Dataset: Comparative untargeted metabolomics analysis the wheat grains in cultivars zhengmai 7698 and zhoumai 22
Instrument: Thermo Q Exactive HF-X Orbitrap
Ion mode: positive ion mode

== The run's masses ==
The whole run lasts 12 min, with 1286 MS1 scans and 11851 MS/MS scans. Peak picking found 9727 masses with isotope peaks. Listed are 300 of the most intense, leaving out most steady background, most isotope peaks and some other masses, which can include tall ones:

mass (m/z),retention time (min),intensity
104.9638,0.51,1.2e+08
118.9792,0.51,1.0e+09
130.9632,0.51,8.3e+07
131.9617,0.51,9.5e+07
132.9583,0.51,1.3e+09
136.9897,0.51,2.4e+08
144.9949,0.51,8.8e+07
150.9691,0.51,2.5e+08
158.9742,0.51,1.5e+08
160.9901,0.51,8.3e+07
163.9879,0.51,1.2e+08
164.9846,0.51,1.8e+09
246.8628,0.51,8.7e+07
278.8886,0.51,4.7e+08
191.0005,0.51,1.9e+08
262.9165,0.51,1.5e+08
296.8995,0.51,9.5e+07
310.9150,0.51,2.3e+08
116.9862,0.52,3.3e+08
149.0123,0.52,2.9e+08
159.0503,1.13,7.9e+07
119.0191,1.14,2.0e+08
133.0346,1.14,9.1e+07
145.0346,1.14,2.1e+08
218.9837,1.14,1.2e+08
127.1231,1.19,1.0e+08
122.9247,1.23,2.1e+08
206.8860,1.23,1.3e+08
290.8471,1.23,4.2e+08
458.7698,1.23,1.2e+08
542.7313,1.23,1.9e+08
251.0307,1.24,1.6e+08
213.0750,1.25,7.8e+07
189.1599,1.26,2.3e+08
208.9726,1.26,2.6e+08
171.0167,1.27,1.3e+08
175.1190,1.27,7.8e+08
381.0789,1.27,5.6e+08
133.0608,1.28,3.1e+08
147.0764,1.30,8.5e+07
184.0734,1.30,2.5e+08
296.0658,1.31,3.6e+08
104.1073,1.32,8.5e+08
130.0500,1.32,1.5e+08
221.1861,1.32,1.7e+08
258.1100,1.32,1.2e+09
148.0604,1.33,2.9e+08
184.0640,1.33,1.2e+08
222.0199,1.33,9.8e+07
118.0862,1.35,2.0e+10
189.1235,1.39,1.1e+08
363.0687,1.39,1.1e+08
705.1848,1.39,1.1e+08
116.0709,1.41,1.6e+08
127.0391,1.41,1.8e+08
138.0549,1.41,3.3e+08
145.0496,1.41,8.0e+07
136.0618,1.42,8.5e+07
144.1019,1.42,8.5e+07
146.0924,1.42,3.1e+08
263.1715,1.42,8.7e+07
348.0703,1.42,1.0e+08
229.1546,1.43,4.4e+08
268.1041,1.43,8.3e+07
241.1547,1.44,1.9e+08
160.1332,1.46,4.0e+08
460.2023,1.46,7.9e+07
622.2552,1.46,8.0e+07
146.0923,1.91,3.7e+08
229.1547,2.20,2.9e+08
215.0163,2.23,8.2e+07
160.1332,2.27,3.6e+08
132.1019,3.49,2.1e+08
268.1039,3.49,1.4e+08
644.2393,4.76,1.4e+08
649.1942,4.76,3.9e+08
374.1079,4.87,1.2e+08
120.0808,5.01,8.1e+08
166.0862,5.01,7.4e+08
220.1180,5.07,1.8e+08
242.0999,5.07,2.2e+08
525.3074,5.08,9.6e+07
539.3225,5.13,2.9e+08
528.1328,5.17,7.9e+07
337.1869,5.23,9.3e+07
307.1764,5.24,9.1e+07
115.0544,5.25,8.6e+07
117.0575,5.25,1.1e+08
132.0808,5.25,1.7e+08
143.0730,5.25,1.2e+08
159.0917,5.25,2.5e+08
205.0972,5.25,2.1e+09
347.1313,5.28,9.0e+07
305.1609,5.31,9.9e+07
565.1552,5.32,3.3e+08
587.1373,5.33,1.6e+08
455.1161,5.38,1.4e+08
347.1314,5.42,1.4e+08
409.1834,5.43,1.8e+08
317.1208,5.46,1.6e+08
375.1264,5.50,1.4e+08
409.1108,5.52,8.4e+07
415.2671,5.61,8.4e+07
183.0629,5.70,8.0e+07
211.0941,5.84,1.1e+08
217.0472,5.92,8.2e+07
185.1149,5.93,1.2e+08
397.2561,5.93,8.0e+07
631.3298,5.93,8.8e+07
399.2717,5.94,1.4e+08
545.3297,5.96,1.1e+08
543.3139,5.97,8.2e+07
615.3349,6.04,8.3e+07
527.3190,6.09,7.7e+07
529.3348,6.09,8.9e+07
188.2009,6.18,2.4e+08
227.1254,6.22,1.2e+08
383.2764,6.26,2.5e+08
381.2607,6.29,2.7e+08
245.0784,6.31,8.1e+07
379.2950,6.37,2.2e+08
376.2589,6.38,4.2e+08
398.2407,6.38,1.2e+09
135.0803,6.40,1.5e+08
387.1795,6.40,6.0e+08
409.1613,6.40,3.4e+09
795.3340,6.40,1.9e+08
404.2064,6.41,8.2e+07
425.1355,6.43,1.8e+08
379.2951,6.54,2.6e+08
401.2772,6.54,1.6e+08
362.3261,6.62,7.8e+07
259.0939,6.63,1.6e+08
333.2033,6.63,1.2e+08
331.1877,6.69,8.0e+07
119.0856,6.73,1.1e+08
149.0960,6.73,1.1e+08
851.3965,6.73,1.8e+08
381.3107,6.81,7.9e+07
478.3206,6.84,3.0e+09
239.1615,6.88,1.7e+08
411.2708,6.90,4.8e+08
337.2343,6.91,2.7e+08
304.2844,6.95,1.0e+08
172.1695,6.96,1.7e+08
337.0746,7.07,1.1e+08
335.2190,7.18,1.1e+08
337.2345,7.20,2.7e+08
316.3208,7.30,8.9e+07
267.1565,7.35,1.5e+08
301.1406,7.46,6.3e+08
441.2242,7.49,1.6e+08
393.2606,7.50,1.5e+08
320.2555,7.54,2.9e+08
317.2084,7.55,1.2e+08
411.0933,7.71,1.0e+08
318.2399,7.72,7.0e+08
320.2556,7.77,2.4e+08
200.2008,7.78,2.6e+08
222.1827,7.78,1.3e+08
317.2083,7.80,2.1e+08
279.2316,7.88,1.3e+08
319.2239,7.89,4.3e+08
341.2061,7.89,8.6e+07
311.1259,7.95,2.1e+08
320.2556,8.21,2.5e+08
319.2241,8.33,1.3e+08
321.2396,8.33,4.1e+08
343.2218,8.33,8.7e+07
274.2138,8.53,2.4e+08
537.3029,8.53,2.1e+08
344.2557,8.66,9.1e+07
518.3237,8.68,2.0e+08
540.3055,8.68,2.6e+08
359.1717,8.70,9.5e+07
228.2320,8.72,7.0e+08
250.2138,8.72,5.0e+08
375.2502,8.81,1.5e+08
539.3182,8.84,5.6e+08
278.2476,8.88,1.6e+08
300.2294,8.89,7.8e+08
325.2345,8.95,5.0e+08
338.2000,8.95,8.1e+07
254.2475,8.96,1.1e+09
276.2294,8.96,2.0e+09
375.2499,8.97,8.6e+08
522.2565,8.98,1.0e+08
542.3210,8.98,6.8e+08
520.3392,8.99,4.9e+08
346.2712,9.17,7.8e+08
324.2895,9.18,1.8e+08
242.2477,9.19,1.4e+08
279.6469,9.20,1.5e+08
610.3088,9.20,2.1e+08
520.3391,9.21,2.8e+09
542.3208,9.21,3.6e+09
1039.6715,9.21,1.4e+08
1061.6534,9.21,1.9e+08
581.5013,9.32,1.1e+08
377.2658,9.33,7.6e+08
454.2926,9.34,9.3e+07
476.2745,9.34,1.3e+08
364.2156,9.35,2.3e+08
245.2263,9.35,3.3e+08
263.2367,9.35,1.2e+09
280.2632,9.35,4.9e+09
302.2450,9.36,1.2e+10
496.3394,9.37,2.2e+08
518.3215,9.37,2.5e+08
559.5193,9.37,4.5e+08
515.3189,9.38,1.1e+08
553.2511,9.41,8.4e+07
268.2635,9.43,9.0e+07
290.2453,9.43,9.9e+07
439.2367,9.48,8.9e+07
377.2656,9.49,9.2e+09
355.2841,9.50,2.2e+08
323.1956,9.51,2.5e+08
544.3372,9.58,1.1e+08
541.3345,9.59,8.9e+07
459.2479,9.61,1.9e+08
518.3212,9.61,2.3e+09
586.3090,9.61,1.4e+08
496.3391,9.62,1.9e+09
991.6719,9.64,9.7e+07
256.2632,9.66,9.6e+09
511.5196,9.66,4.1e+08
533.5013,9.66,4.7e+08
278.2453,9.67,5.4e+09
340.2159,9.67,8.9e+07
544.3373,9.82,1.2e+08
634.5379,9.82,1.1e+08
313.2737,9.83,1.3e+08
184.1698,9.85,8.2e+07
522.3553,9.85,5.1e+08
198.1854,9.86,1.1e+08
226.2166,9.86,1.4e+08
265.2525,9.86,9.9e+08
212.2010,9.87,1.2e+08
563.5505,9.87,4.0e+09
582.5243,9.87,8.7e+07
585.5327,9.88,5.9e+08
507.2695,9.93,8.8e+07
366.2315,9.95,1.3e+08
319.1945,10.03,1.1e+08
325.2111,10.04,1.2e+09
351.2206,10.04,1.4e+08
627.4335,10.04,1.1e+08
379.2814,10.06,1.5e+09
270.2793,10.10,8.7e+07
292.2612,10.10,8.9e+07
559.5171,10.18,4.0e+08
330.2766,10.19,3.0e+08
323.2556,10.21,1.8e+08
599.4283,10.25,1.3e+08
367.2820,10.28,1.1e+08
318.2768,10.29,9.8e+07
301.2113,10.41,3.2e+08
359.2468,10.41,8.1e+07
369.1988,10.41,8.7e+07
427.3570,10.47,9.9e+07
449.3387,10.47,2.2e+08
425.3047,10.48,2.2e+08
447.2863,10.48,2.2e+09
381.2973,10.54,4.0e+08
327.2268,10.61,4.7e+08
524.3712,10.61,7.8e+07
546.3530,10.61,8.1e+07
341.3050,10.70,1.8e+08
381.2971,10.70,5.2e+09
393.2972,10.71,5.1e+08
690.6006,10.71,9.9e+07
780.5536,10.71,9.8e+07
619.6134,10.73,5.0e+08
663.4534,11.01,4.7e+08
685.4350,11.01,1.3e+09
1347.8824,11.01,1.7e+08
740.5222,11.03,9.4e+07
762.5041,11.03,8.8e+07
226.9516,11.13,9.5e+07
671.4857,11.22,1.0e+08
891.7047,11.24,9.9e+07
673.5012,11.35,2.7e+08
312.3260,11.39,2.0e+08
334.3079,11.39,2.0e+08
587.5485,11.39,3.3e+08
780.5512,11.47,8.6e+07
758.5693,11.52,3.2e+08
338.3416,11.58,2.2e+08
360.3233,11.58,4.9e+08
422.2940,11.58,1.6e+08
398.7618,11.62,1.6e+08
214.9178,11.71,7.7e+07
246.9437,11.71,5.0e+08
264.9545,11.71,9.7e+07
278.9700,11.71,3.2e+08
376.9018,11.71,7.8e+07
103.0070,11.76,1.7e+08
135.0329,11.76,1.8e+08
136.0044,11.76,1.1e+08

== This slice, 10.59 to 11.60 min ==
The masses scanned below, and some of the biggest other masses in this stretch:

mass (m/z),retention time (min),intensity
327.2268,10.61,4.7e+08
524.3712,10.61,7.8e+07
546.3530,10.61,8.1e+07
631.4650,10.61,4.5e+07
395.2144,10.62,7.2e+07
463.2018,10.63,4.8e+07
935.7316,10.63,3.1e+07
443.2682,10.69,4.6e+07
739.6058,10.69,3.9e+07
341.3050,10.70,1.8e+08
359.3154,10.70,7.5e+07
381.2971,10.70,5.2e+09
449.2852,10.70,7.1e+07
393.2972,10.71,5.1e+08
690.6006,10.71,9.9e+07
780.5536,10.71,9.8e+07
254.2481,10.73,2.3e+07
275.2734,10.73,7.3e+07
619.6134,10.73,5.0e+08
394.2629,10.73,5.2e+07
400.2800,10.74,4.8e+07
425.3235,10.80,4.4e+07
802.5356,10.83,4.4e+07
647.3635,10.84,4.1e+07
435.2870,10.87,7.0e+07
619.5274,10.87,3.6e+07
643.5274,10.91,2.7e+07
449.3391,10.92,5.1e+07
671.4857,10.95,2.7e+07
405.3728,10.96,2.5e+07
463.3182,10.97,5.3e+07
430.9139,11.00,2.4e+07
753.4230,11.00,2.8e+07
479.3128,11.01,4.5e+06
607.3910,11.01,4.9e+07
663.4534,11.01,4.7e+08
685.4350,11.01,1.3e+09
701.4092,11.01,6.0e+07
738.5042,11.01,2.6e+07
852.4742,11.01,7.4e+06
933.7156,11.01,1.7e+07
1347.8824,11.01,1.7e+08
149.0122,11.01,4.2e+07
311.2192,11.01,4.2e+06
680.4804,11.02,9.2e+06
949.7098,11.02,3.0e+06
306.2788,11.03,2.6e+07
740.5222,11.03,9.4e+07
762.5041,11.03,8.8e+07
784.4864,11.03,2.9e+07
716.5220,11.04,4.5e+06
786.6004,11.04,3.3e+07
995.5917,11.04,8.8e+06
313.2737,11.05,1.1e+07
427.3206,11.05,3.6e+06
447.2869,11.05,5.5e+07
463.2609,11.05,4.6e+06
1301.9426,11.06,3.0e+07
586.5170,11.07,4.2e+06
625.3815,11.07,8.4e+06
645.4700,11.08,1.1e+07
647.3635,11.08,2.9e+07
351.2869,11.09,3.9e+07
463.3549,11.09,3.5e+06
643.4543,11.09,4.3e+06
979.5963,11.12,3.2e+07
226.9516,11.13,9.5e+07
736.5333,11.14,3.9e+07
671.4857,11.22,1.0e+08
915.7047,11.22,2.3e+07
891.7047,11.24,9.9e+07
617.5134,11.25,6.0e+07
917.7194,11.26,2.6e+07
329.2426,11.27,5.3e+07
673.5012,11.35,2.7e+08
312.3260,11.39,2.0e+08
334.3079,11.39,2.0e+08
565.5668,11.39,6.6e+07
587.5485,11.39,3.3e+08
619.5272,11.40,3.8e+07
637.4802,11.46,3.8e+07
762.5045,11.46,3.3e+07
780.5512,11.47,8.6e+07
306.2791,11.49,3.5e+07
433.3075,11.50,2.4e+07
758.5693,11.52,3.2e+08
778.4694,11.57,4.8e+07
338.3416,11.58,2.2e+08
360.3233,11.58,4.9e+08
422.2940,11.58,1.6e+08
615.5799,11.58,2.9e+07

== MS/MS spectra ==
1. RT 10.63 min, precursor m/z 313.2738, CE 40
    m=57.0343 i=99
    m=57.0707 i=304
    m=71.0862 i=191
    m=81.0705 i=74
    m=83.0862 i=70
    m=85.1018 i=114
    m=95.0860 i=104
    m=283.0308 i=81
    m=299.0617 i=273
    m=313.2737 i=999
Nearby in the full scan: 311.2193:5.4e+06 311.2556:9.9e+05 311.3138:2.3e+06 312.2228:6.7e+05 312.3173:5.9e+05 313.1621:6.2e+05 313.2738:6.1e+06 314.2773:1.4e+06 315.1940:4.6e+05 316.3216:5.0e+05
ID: Likely the lipid MG 16:0 (C19H38O4, [M+H-H2O]+). Confidence 0.74.
Assigned peaks:
57.0343: C3H5O+
57.0707: C4H9+
71.0862: C5H11+
81.0705: C6H9+
83.0862: C6H11+
85.1018: C6H13+
95.0860: C7H11+
313.2737: C19H37O3+ (precursor)

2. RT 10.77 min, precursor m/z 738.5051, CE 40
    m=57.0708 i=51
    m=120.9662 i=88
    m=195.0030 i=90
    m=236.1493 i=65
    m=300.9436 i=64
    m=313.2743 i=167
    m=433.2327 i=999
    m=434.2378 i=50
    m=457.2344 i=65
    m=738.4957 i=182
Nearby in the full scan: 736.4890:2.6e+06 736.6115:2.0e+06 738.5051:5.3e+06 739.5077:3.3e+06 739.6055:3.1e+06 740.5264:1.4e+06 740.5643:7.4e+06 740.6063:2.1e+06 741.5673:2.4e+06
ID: [M+Na]+ of C39H74NO8P; probably LNAPE 16:0/N-18:2, CCCCCC=CCC=CCCCCCCCC(=O)NCCOP(=O)(O)OCC(O)COC(=O)CCCCCCCCCCCCCCC or a near isomer. Confidence 0.75. Likely class: Glycerophospholipids.
Assigned peaks:
57.0708: C4H9+
195.0030: C3H9NaO6P+
236.1493: C10H22NO5+
313.2743: C19H37O3+
433.2327: C19H39NaO7P+

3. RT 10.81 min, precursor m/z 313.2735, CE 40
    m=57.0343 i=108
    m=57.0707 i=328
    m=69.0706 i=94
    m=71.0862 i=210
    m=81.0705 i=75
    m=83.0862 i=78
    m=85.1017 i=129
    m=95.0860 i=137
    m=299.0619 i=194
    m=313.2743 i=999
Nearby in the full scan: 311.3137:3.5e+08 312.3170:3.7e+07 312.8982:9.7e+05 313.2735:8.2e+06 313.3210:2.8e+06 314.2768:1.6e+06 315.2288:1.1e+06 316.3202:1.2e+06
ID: Elutes with scan 2, whose fragments include this mass, so it may be a piece formed before the scan. Without that clue: Likely the lipid MG 16:0 (C19H38O4, [M+H-H2O]+). Confidence 0.73.
Assigned peaks:
57.0343: C3H5O+
57.0707: C4H9+
69.0706: C5H9+
71.0862: C5H11+
81.0705: C6H9+
83.0862: C6H11+
85.1017: C6H13+
95.0860: C7H11+
313.2743: C19H37O3+ (precursor)

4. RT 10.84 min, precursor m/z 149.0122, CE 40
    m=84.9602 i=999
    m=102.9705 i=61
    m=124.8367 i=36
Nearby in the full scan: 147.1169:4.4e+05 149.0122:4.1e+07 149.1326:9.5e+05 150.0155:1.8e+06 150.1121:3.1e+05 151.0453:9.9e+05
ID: Reads as calcium adduct ion (CaC3H9O4+). A better scan would help confirm this. Confidence 0.94.

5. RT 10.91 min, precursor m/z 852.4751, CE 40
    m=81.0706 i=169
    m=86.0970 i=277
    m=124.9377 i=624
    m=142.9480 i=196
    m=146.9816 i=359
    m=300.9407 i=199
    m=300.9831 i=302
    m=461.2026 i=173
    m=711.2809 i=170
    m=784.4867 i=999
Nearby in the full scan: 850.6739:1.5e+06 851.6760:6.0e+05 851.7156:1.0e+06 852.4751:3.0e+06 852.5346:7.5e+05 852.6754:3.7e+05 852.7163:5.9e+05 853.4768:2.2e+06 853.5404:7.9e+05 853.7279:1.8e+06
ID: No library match. Formula: undetermined. Fragments with one fitting formula: 86.0970 C5H12N+, 81.0706 C6H9+.

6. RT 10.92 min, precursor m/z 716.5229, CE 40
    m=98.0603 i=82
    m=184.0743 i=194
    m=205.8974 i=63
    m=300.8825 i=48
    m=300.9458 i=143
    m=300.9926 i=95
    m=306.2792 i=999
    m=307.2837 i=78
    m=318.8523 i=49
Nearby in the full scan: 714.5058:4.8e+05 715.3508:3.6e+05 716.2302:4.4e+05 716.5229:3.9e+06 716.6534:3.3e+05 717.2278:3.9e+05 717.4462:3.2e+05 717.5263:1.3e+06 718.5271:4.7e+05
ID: Elutes with scan 2, and together they fit one molecule, C39H74NO8P, as [M+Na]+ there and [M+H]+ here. That would make the ion C39H75NO8P+.
Assigned peaks:
98.0603: C5H8NO+
184.0743: C5H15NO4P+
306.2792: C20H36NO+

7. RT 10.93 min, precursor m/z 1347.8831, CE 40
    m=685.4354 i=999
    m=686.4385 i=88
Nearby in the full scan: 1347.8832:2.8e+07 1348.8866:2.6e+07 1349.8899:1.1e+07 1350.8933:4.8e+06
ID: The ion is C84H126NaO8P2+. This ion alone may not settle the call. Much of the strong signal is not assigned to this ion.

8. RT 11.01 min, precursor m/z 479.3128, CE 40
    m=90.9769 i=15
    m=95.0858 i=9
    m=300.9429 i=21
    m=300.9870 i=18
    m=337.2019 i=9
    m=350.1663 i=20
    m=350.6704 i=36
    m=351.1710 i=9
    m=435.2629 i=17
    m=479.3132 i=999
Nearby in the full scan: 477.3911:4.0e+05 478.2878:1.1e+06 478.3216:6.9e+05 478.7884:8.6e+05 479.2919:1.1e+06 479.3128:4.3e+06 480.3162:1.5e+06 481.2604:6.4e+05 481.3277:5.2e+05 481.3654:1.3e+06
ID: Best ion formula, uncertain: C24H48O7P+. This ion alone may not settle the call.

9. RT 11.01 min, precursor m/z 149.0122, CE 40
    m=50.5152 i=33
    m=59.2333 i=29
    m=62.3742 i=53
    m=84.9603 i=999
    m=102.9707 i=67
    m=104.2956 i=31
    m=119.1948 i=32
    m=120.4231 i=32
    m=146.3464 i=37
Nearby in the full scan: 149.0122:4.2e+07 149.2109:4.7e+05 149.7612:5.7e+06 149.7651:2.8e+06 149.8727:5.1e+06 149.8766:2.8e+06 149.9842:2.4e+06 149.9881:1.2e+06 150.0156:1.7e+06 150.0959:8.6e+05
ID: Reads as calcium adduct ion (CaC3H9O4+). Confidence 0.96.

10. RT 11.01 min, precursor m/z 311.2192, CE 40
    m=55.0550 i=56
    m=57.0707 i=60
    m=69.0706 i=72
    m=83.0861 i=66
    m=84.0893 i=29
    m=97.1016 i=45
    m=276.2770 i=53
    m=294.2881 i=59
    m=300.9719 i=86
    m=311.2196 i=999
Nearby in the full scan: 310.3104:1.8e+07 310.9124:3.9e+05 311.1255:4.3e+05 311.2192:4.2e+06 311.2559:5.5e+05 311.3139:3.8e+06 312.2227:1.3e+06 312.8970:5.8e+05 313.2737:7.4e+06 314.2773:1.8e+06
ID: Best ion formula, uncertain: C16H32NaO4+. The spectrum may be mixed.

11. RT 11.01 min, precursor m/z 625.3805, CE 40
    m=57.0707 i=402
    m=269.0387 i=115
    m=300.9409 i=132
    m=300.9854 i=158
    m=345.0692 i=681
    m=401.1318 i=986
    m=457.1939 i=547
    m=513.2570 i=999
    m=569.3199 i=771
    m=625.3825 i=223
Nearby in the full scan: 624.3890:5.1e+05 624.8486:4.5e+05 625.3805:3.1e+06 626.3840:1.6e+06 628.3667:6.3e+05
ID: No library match. Formula: undetermined. Precursor loses C4H8 to 569.3199.

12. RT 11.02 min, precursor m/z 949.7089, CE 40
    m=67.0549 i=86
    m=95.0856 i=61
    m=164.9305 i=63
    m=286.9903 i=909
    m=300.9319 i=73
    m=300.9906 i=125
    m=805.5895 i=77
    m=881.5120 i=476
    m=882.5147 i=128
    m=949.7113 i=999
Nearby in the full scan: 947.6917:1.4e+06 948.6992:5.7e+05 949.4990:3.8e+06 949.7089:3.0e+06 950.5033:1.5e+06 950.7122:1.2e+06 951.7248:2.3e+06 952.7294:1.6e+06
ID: Best ion formula, uncertain: C57H98NaO9+. A better scan would help confirm this. Much of the strong signal is not assigned to this ion. The spectrum may be mixed.

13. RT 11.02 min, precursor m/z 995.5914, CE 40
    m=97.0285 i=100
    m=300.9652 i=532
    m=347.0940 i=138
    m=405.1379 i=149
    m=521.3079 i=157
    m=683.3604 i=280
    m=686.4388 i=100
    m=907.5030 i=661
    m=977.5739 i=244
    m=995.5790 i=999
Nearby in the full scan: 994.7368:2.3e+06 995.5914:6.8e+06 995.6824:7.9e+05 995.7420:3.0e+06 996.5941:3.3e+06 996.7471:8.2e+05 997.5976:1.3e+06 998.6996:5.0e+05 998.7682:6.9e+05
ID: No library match. Formula: undetermined. Fragments with one fitting formula: 97.0285 C5H5O2+.

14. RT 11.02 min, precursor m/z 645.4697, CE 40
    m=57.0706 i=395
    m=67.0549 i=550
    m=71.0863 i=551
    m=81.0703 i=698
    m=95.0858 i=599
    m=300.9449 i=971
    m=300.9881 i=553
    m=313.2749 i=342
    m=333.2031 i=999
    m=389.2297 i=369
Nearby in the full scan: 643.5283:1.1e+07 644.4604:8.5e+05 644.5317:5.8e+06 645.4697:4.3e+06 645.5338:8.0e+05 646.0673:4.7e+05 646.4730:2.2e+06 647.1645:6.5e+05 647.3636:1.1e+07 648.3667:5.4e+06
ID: Likely formula C37H66O7 ([M+Na]+, ion C37H66NaO7+). A better scan would help confirm this. Confidence 0.86.
Assigned peaks:
57.0706: C4H9+
67.0549: C5H7+
71.0863: C5H11+
81.0703: C6H9+
95.0858: C7H11+
313.2749: C19H37O3+
389.2297: C21H34NaO5+

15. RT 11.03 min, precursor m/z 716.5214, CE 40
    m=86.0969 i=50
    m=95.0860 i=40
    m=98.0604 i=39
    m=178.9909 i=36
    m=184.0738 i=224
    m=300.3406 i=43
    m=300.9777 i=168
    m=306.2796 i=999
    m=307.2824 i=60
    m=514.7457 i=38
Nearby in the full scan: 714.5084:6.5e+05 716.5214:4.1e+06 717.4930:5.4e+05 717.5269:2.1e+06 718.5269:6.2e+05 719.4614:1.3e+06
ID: This mass peaks at the same time as that of scan 2, and together they fit one molecule, C39H74NO8P, as [M+Na]+ there and [M+H]+ here. So this ion is probably C39H75NO8P+.
Assigned peaks:
86.0969: C5H12N+
184.0738: C5H15NO4P+
306.2796: C20H36NO+

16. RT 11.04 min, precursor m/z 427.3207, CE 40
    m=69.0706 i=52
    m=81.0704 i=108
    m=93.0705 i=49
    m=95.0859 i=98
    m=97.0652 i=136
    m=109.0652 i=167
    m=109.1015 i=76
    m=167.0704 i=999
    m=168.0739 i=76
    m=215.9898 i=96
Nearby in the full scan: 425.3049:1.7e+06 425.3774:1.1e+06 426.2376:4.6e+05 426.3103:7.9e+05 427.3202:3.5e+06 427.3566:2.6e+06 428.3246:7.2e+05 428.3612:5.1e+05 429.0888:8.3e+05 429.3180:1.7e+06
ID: [M+H]+ of C28H42O3; a weak lead is CC(C)=CCCC(C)=CCCC(C)=CCCC1(C)CCc2c(C)c(C)c(O)c(O)c2O1 or something close to it. Confidence 0.51. Likely class: Prenol lipids.
Assigned peaks:
69.0706: C5H9+
81.0704: C6H9+
93.0705: C7H9+
95.0859: C7H11+
97.0652: C6H9O+
109.0652: C7H9O+
109.1015: C8H13+
167.0704: C9H11O3+

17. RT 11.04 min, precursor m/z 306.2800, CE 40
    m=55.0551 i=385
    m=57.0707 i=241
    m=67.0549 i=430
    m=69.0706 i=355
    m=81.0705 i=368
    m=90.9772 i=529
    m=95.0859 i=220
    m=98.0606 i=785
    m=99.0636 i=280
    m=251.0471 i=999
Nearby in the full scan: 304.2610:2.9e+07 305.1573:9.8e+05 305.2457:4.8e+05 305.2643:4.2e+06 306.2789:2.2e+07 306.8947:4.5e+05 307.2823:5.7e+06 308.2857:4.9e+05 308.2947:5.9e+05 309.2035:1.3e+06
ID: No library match. Formula: undetermined. Fragments with one fitting formula: 98.0606 C5H8NO+, 95.0859 C7H11+, 81.0705 C6H9+, 69.0706 C5H9+, 67.0549 C5H7+, 57.0707 C4H9+.

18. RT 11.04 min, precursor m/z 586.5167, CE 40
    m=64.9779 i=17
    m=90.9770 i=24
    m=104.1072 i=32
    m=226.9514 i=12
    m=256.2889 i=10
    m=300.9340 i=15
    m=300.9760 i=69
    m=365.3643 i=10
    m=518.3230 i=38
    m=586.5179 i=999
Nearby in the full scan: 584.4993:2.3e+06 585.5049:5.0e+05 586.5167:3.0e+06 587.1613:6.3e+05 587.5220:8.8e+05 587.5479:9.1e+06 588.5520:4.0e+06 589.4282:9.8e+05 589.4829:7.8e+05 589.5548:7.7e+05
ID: The ion is C36H69NNaO3+. This ion alone may not settle the call.

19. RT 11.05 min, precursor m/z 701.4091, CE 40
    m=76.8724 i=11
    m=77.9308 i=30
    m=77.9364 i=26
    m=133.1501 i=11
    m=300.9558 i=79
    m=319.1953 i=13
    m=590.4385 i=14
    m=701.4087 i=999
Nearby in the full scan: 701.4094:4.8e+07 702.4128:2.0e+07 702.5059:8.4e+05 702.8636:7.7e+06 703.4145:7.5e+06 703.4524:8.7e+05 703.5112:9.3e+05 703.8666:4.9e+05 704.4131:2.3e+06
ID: The ion is C42H63KO4P+. This ion alone may not settle the call.

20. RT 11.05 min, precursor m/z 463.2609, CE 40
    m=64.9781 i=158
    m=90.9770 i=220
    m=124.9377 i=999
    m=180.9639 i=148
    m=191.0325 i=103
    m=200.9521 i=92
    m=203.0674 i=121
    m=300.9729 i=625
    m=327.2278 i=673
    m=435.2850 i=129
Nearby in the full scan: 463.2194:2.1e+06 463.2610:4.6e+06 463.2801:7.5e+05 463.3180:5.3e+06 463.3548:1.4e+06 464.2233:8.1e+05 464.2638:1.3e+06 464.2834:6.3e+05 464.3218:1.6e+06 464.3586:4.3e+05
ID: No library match. Formula: undetermined. The spectrum may be mixed.

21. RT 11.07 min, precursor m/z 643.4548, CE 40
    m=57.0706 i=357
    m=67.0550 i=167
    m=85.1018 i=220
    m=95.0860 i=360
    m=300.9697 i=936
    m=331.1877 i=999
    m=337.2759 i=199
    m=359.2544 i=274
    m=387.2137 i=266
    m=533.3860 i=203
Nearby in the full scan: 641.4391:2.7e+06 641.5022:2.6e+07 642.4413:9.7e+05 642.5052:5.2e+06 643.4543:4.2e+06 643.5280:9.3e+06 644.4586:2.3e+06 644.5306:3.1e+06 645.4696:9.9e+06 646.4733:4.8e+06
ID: Best ion formula, uncertain: C37H64NaO7+. Confidence 0.51. The spectrum may be mixed.
Assigned peaks:
57.0706: C4H9+
67.0550: C5H7+
85.1018: C6H13+
95.0860: C7H11+
331.1877: C18H28NaO4+
337.2759: C21H37O3+
533.3860: C32H53O6+

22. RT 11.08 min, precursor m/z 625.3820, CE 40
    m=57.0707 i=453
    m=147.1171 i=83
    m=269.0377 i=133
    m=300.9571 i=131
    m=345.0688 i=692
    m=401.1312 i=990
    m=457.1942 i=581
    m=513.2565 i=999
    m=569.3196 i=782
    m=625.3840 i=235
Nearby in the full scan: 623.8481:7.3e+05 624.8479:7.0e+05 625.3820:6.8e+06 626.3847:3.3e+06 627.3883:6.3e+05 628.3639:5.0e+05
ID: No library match. Formula: undetermined. Precursor loses C4H8 to 569.3196. Fragments with one fitting formula: 147.1171 C11H15+, 57.0707 C4H9+.

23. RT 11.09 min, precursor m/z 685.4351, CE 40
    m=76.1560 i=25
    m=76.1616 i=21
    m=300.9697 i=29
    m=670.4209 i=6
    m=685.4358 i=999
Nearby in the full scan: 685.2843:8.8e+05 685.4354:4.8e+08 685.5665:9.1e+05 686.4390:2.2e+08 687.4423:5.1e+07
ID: Elutes with scan 19, and together they fit one molecule, C42H63O4P, as [M+K]+ there and [M+Na]+ here. That would make the ion C42H63NaO4P+.

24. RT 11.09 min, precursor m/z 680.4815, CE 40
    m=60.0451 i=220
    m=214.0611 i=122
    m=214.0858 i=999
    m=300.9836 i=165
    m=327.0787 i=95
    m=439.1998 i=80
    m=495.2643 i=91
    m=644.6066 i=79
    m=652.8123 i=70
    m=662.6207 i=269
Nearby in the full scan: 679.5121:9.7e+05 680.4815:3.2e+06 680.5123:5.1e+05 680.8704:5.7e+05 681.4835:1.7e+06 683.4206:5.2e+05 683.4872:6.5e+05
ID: Appears at about the same time as scan 19, and the two masses fit one molecule, C42H63O4P, as [M+K]+ there and [M+NH4]+ here. The ion is then C42H67NO4P+.

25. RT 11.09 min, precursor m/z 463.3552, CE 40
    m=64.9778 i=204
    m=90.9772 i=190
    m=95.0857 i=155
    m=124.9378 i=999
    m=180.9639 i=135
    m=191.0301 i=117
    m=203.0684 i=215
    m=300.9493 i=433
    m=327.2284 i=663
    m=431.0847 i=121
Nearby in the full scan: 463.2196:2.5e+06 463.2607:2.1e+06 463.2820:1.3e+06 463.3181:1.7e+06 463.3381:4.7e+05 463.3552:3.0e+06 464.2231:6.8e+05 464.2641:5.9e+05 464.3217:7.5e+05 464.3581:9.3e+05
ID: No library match. Formula: undetermined. Fragments with one fitting formula: 95.0857 C7H11+. The spectrum may be mixed.

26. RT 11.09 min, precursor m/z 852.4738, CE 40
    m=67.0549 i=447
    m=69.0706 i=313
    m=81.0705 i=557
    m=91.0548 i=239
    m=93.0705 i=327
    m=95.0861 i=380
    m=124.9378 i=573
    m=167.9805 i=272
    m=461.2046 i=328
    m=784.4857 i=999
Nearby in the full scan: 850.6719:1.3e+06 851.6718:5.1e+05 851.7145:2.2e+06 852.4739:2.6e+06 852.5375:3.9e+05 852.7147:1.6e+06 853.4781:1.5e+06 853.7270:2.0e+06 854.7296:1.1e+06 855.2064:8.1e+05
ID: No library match. Formula: undetermined. Fragments with one fitting formula: 95.0861 C7H11+, 93.0705 C7H9+, 91.0548 C7H7+, 81.0705 C6H9+, 69.0706 C5H9+, 67.0549 C5H7+. Possible markers: 91.0548 (benzyl or tropylium).

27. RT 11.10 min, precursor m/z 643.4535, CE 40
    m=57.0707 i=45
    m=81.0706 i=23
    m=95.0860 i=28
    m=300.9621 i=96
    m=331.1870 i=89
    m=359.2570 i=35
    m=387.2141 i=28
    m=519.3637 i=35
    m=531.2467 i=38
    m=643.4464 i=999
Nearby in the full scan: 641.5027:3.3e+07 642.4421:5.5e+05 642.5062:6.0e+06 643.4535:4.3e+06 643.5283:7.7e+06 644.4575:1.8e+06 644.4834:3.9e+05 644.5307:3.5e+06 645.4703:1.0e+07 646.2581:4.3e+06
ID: Best ion formula, uncertain: C37H64NaO7+. This ion alone may not settle the call. The spectrum may be mixed.

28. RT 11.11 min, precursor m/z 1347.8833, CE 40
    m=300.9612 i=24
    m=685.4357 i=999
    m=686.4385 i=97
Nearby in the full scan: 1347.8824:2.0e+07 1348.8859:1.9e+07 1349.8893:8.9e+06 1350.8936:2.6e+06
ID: Elutes with scan 19, and the two masses fit one molecule, C42H63O4P, as [M+K]+ there and [2M+Na]+ here. So this ion is probably C84H126NaO8P2+.

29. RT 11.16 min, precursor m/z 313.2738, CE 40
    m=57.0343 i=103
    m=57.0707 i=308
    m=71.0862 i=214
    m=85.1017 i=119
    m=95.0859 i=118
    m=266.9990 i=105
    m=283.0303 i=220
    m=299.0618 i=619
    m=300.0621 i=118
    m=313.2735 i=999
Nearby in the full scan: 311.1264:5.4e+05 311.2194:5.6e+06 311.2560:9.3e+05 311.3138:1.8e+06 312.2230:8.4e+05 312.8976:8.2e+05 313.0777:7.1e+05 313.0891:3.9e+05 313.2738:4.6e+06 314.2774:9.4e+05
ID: This mass peaks at the same time as that of scan 2, whose fragments include this mass, so it may be a piece formed before the scan. Going by this scan only: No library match. Formula: undetermined. Fragments with one fitting formula: 95.0859 C7H11+, 85.1017 C6H13+, 71.0862 C5H11+, 57.0707 C4H9+, 57.0343 C3H5O+.

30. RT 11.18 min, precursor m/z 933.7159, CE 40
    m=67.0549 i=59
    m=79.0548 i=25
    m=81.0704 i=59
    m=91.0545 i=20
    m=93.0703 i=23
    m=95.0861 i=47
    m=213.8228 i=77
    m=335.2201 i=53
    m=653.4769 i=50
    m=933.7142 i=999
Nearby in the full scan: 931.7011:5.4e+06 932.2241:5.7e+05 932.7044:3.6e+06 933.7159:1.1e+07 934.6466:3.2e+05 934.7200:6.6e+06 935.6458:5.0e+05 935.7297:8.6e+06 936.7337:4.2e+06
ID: Best ion formula, uncertain: C57H98NaO8+. Confidence 0.81.
Assigned peaks:
67.0549: C5H7+
79.0548: C6H7+
81.0704: C6H9+
91.0545: C7H7+
93.0703: C7H9+
95.0861: C7H11+
335.2201: C18H32NaO4+
933.7142: C57H98NaO8+ (precursor)

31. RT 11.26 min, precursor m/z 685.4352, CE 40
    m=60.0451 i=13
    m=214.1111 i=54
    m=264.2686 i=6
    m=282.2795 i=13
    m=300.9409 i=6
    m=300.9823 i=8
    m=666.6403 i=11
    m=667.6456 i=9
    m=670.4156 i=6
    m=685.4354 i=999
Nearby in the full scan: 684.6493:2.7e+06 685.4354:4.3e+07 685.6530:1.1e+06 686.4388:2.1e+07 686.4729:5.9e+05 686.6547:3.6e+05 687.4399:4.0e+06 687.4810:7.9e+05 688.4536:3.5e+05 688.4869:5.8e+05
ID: This mass peaks at the same time as that of scan 19, and together they fit one molecule, C42H63O4P, as [M+K]+ there and [M+Na]+ here. That would make the ion C42H63NaO4P+.

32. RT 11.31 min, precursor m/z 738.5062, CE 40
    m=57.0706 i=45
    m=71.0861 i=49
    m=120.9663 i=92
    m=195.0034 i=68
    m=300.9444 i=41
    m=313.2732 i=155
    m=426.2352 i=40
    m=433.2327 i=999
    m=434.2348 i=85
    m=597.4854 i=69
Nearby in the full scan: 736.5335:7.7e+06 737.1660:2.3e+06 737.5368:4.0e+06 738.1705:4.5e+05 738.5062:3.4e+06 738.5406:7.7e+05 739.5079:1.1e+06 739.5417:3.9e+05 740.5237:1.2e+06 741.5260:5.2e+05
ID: [M+Na]+ of C39H74NO8P; probably LNAPE 16:0/N-18:2, CCCCCC=CCC=CCCCCCCCC(=O)NCCOP(=O)(O)OCC(O)COC(=O)CCCCCCCCCCCCCCC or a near isomer. Confidence 0.74. Likely class: Glycerophospholipids.
Assigned peaks:
57.0706: C4H9+
71.0861: C5H11+
195.0034: C3H9NaO6P+
433.2327: C19H39NaO7P+
597.4854: C37H66NaO4+

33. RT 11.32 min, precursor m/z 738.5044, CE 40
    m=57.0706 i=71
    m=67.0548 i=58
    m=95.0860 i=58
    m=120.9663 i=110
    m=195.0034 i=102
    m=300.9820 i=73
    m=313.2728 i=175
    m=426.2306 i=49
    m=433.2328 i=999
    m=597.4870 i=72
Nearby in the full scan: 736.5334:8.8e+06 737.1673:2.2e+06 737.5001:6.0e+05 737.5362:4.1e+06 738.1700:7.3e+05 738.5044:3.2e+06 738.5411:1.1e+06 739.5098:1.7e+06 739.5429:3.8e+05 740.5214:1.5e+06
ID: [M+Na]+ of C39H74NO8P; probably LNAPE 16:0/N-18:2, CCCCCC=CCC=CCCCCCCCC(=O)NCCOP(=O)(O)OCC(O)COC(=O)CCCCCCCCCCCCCCC or a near isomer. Confidence 0.74. Likely class: Glycerophospholipids.
Assigned peaks:
57.0706: C4H9+
67.0548: C5H7+
95.0860: C7H11+
195.0034: C3H9NaO6P+
433.2328: C19H39NaO7P+
597.4870: C37H66NaO4+

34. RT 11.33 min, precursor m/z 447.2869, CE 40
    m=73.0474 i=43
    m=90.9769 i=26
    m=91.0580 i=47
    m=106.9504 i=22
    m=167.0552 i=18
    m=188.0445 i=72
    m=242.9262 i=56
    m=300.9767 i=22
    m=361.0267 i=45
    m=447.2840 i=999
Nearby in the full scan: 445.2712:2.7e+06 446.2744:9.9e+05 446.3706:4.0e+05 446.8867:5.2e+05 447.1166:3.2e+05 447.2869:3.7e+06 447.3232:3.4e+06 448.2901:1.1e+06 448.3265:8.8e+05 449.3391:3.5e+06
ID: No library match. Formula: undetermined. The spectrum may be mixed.

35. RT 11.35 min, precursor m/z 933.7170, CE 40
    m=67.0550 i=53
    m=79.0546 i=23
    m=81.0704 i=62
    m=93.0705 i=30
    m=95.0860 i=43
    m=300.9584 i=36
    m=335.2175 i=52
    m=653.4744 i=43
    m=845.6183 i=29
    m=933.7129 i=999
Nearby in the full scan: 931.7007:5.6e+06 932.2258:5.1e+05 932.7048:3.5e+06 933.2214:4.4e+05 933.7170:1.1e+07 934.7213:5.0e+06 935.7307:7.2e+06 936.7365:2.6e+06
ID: Best ion formula, uncertain: C57H98NaO8+.
Assigned peaks:
67.0550: C5H7+
79.0546: C6H7+
81.0704: C6H9+
93.0705: C7H9+
95.0860: C7H11+
653.4744: C39H66NaO6+
933.7129: C57H98NaO8+ (precursor)

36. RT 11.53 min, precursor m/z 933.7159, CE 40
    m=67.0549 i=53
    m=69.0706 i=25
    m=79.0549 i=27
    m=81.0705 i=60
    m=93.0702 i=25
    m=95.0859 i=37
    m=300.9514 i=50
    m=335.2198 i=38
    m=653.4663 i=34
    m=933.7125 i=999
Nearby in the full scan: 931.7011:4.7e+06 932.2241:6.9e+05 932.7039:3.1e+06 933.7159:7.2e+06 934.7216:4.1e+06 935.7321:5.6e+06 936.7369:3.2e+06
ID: Best ion formula, uncertain: C57H98NaO8+.
Assigned peaks:
67.0549: C5H7+
69.0706: C5H9+
79.0549: C6H7+
81.0705: C6H9+
93.0702: C7H9+
95.0859: C7H11+
335.2198: C18H32NaO4+
933.7125: C57H98NaO8+ (precursor)

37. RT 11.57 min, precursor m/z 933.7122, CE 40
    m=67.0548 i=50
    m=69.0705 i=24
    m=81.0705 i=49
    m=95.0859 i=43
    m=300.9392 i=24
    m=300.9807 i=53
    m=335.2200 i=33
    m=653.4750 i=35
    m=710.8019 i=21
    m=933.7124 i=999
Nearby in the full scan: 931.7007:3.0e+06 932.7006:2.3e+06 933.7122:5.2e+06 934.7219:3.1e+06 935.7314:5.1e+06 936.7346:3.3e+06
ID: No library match. Formula: undetermined. Fragments with one fitting formula: 95.0859 C7H11+, 81.0705 C6H9+, 69.0705 C5H9+, 67.0548 C5H7+.

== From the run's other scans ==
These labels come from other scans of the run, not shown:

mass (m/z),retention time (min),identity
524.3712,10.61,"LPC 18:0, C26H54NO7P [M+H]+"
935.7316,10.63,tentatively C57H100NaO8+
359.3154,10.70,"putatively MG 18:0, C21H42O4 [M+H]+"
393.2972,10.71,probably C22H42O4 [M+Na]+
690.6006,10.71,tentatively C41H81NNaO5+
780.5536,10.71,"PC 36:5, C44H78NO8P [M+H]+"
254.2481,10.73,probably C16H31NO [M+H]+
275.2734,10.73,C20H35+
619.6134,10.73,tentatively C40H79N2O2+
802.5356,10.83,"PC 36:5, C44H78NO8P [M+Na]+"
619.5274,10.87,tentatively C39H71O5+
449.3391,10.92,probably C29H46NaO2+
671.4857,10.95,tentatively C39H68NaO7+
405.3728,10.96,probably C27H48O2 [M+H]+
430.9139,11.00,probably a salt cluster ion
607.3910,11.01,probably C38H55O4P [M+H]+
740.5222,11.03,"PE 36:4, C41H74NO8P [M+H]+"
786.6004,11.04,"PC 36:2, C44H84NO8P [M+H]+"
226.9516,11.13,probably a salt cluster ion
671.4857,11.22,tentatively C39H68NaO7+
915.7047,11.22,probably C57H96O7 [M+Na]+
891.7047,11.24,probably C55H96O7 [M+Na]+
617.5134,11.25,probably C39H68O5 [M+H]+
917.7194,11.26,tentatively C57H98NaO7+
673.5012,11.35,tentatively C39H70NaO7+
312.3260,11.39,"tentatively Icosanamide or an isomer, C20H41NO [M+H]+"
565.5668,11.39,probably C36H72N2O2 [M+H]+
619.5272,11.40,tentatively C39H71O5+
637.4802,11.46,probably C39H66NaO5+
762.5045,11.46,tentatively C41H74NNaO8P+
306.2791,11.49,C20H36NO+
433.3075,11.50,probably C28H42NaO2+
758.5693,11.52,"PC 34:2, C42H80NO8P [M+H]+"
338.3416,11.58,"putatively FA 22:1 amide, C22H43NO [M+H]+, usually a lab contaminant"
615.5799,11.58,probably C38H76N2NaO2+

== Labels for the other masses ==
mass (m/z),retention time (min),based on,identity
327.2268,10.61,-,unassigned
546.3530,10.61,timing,probably [M+Na]+ of the molecule that gives 524.3712 (LPC 18:0)
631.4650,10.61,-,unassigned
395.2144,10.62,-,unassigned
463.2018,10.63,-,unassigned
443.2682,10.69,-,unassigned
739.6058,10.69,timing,probably [2M+Na]+ of the molecule that gives 359.3154 (putatively MG 18:0)
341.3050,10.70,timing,probably [M+H-H2O]+ of the molecule that gives 359.3154 (putatively MG 18:0)
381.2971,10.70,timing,probably [M+Na]+ of the molecule that gives 359.3154 (putatively MG 18:0)
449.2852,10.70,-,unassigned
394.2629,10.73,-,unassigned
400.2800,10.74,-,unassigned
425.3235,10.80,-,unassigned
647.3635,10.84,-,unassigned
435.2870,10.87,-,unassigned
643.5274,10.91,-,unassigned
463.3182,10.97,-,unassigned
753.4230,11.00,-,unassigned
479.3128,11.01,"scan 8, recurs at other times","tentatively C24H48O7P+ (perhaps background, or a peak's tail)"
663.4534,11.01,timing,probably [M+H]+ of the molecule that gives 685.4350 (C42H63O4P)
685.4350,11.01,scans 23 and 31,"probably C42H63NaO4P+, which with 663.4534, 680.4804, 701.4092 and 1347.8824 fits [M+Na]+ of C42H63O4P"
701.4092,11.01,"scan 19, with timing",probably [M+K]+ of the molecule that gives 685.4350 (C42H63O4P)
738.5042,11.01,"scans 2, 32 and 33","likely LNAPE 16:0/N-18:2 or an isomer, C39H74NO8P [M+Na]+"
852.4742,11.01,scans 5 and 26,unassigned
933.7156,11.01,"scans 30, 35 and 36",tentatively C57H98NaO8+
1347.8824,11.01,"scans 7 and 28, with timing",probably [2M+Na]+ of the molecule that gives 685.4350 (C42H63O4P)
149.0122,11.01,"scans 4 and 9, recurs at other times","probably a calcium adduct ion (perhaps background, or a peak's tail)"
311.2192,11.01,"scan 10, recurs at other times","tentatively C16H32NaO4+ (the spectrum may be mixed) (perhaps background, or a peak's tail)"
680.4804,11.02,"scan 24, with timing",probably [M+NH4]+ of the molecule that gives 685.4350 (C42H63O4P)
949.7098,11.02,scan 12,tentatively C57H98NaO9+ (the spectrum may be mixed)
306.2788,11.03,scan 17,unassigned
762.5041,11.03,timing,probably [M+Na]+ of the molecule that gives 740.5222 (PE 36:4)
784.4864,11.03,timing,probably [M+2Na-H]+ of the molecule that gives 740.5222 (PE 36:4)
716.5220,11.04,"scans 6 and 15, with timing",probably [M+H]+ of the molecule that gives 738.5042 (likely LNAPE 16:0/N-18:2 or an isomer)
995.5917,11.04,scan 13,unassigned
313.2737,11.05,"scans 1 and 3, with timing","likely MG 16:0, C19H38O4 [M+H-H2O]+, though it may just be an in-source fragment of the molecule that gives 738.5042 (likely LNAPE 16:0/N-18:2 or an isomer)"
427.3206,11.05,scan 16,"tentatively CC(C)=CCCC(C)=CCCC(C)=CCCC1(C)CCc2c(C)c(C)c(O)c(O)c2O1 or an isomer, C28H42O3 [M+H]+"
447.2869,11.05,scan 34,unassigned
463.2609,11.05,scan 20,unassigned
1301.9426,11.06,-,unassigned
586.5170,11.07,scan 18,probably C36H69NNaO3+
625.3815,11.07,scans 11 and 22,unassigned
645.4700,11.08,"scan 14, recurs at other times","probably C37H66O7 [M+Na]+ (perhaps background, or a peak's tail)"
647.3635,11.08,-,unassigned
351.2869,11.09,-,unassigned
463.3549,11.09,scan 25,unassigned
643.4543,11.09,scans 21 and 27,tentatively C37H64NaO7+ (the spectrum may be mixed)
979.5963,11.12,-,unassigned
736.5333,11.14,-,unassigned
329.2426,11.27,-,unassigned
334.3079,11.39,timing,probably [M+Na]+ of the molecule that gives 312.3260 (tentatively Icosanamide or an isomer)
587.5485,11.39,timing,probably [M+Na]+ of the molecule that gives 565.5668 (C36H72N2O2)
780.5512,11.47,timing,probably [M+Na]+ of the molecule that gives 758.5693 (PC 34:2)
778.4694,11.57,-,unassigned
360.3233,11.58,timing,"probably [M+Na]+ of the molecule that gives 338.3416 (putatively FA 22:1 amide), usually a lab contaminant"
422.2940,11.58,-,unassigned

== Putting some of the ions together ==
- At 10.61 min, 2 masses probably come from one molecule, LPC 18:0 (C26H54NO7P): 524.3712 [M+H]+ and 546.3530 [M+Na]+.
- At 10.70 min, 4 masses probably come from one molecule, putatively MG 18:0 (C21H42O4): 359.3154 [M+H]+, 381.2971 [M+Na]+, 341.3050 [M+H-H2O]+ and 739.6058 [2M+Na]+.
- At 11.01 min, 2 masses probably come from one molecule, likely LNAPE 16:0/N-18:2 or an isomer (C39H74NO8P): 738.5042 [M+Na]+ and 716.5220 [M+H]+.
- At 11.01 min, 5 masses probably come from one molecule, C42H63O4P: 685.4350 [M+Na]+, 663.4534 [M+H]+, 680.4804 [M+NH4]+, 701.4092 [M+K]+ and 1347.8824 [2M+Na]+.
- At 11.03 min, 3 masses probably come from one molecule, PE 36:4 (C41H74NO8P): 740.5222 [M+H]+, 762.5041 [M+Na]+ and 784.4864 [M+2Na-H]+.
- At 11.39 min, 2 masses probably come from one molecule, tentatively Icosanamide or an isomer (C20H41NO): 312.3260 [M+H]+ and 334.3079 [M+Na]+.
- At 11.39 min, 2 masses probably come from one molecule, C36H72N2O2: 565.5668 [M+H]+ and 587.5485 [M+Na]+.
- At 11.52 min, 2 masses probably come from one molecule, PC 34:2 (C42H80NO8P): 758.5693 [M+H]+ and 780.5512 [M+Na]+.
- At 11.58 min, 2 masses probably come from one molecule, putatively FA 22:1 amide (C22H43NO), usually a lab contaminant: 338.3416 [M+H]+ and 360.3233 [M+Na]+.